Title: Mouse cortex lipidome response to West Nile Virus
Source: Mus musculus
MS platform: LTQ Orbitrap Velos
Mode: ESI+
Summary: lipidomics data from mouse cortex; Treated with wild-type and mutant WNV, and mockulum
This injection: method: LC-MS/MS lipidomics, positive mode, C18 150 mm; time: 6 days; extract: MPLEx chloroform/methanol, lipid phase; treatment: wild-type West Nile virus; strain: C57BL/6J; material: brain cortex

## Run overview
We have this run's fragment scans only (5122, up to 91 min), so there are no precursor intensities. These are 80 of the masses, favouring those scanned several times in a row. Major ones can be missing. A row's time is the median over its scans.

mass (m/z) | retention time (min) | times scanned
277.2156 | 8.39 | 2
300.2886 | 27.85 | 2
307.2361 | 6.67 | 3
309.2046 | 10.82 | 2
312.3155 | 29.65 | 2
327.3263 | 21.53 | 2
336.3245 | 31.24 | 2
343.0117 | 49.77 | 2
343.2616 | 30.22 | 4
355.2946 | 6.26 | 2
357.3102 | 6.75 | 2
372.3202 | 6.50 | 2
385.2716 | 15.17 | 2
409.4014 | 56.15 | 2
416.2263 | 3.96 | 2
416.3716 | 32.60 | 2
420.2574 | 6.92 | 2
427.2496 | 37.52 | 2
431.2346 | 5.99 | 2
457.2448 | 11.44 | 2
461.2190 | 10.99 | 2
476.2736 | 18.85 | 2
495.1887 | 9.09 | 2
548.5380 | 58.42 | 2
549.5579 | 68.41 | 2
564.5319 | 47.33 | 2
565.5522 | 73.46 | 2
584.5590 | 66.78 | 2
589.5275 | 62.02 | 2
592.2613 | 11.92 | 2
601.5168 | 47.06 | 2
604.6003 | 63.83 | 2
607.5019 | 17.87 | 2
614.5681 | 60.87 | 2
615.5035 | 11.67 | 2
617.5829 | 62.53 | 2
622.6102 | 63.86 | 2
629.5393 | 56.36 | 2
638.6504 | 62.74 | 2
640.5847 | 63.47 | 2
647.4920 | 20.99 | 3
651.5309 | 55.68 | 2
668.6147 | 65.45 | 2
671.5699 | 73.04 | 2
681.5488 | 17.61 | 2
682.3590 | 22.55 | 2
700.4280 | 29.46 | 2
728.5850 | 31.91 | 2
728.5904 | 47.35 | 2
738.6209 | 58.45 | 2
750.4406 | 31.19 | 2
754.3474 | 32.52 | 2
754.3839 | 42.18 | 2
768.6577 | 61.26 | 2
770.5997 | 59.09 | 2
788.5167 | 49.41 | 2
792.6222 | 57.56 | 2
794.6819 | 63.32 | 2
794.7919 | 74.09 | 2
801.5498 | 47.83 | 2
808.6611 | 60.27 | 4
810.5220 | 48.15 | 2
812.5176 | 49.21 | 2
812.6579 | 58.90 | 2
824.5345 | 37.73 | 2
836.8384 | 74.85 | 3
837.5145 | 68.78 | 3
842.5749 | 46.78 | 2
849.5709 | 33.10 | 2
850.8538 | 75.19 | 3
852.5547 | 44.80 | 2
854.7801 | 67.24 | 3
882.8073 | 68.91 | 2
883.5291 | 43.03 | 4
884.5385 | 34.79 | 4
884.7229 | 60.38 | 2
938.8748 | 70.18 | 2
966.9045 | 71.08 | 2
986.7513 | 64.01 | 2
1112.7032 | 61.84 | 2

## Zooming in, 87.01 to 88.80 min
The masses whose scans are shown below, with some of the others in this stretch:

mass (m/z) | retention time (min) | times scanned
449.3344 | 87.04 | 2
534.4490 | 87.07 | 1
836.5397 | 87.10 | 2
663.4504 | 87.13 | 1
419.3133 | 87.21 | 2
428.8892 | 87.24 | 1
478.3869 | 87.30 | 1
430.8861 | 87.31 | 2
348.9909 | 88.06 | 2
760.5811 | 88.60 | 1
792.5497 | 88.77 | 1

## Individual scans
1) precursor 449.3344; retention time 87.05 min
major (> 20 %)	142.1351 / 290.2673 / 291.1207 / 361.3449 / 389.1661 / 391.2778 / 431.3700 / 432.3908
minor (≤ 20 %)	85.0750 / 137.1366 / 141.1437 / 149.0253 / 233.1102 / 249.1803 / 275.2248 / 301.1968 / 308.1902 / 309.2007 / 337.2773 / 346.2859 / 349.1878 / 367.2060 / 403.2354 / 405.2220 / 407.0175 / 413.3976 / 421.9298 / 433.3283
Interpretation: Tentative composition C26H45N2O4+. A better scan would help confirm this.

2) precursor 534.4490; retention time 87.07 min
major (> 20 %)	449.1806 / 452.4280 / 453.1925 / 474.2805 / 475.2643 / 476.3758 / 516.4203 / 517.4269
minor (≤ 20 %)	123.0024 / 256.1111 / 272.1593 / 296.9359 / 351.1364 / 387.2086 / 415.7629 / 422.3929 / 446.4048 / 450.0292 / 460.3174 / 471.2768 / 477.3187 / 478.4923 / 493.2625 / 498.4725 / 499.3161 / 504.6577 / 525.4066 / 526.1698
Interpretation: Tentative composition C33H60NO4+. A better scan would help confirm this.

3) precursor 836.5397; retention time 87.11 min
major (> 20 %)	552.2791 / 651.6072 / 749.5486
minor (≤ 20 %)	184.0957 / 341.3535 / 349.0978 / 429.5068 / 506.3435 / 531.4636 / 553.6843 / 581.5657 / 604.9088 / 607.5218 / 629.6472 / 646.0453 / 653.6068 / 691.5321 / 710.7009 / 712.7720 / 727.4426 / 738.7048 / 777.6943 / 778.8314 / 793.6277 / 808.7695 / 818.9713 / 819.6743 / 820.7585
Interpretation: Tentative composition C46H79NO10P+.
Annotated peaks: 749.5486 = C44H78O7P+ loss of C2HNO3; 651.6072 = C45H79O2+; 581.5657 = C41H73O+; 349.0978 = C21H18O3P+; 184.0957 = C9H14NO3+

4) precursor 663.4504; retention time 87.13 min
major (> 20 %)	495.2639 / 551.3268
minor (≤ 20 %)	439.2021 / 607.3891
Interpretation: Likely Tris(2,4-di-tert-butylphenyl)phosphate, CC(C)(C)c1ccc(OP(=O)(Oc2ccc(C(C)(C)C)cc2C(C)(C)C)Oc2ccc(C(C)(C)C)cc2C(C)(C)C)c(C(C)(C)C)c1 (C42H63O4P, [M+H]+). Confidence 0.80. Likely class: Organic phosphoric acids and derivatives.
Annotated peaks: 607.3891 = C38H56O4P+ loss of C4H8; 551.3268 = C34H48O4P+; 495.2639 = C30H40O4P+; 439.2021 = C26H32O4P+
Possible structures for C42H63O4P [M+H]+ (probability): Tris(2,4-di-tert-butylphenyl)phosphate, CC(C)(C)c1ccc(OP(=O)(Oc2ccc(C(C)(C)C)cc2C(C)(C)C)Oc2ccc(C(C)(C)C)cc2C(C)(C)C)c(C(C)(C)C)c1, p=0.80; tris(3,5-ditert-butylphenyl) phosphate, CC(C)(C)c1cc(OP(=O)(Oc2cc(C(C)(C)C)cc(C(C)(C)C)c2)Oc2cc(C(C)(C)C)cc(C(C)(C)C)c2)cc(C(C)(C)C)c1, p=0.04; none of these, p=0.16

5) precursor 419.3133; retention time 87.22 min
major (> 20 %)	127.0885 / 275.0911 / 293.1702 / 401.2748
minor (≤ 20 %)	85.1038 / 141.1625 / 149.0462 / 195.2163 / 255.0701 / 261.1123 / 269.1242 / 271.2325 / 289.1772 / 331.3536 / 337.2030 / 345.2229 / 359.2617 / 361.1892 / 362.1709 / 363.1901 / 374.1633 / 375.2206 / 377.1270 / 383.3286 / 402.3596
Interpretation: Tentative composition C26H43O4+. A better scan would help confirm this. Much of the strong signal is not assigned to this ion.

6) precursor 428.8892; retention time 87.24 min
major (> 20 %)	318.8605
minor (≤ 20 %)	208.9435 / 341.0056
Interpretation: The ion is C9H16Cl6O4P+. A better scan would help confirm this.

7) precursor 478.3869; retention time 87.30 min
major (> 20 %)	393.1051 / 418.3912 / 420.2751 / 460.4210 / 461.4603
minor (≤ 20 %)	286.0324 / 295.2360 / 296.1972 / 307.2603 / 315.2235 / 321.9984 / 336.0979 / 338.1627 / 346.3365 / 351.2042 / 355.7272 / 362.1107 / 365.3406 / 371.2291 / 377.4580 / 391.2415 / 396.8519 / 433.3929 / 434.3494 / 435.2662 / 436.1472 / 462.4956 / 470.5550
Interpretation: Tentative composition C29H52NO4+. A better scan would help confirm this.

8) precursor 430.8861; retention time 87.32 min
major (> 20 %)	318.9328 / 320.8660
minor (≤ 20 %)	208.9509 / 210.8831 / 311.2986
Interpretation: Reads as inorganic or metal-containing ion. A better scan would help confirm this. Confidence 0.78.

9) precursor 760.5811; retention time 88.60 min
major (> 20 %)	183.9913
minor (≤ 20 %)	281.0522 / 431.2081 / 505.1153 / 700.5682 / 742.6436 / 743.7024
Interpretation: The ion is C42H83NO8P+. Confidence 0.94. Likely class: Glycerophospholipids.
Annotated peaks: 183.9913 = C7H5O4P+•

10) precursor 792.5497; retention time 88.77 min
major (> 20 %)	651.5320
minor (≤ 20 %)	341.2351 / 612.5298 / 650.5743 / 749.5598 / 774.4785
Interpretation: Lipid: PE 40:6 (C45H78NO8P, [M+H]+).
Annotated peaks: 651.5320 = C43H71O4+

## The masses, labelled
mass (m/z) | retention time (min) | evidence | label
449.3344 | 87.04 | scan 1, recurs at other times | tentatively C26H45N2O4+ (perhaps background, or a peak's tail)
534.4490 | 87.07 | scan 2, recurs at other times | tentatively C33H60NO4+ (perhaps background, or a peak's tail)
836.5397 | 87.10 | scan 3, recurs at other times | tentatively C46H79NO10P+ (perhaps background, or a peak's tail)
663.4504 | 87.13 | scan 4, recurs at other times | likely Tris(2,4-di-tert-butylphenyl)phosphate, C42H63O4P [M+H]+, usually a lab contaminant (perhaps background, or a peak's tail)
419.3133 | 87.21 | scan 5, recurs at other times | tentatively C26H43O4+ (the spectrum may be mixed) (perhaps background, or a peak's tail)
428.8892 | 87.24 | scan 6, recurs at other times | probably C9H16Cl6O4P+ (perhaps background, or a peak's tail)
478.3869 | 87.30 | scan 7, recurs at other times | tentatively C29H52NO4+ (perhaps background, or a peak's tail)
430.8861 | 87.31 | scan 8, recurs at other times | probably an inorganic or metal-containing ion (perhaps background, or a peak's tail)
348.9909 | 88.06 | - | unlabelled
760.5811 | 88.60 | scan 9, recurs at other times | C42H83NO8P+ (perhaps background, or a peak's tail)
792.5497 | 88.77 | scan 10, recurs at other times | PE 40:6, C45H78NO8P [M+H]+ (perhaps background, or a peak's tail)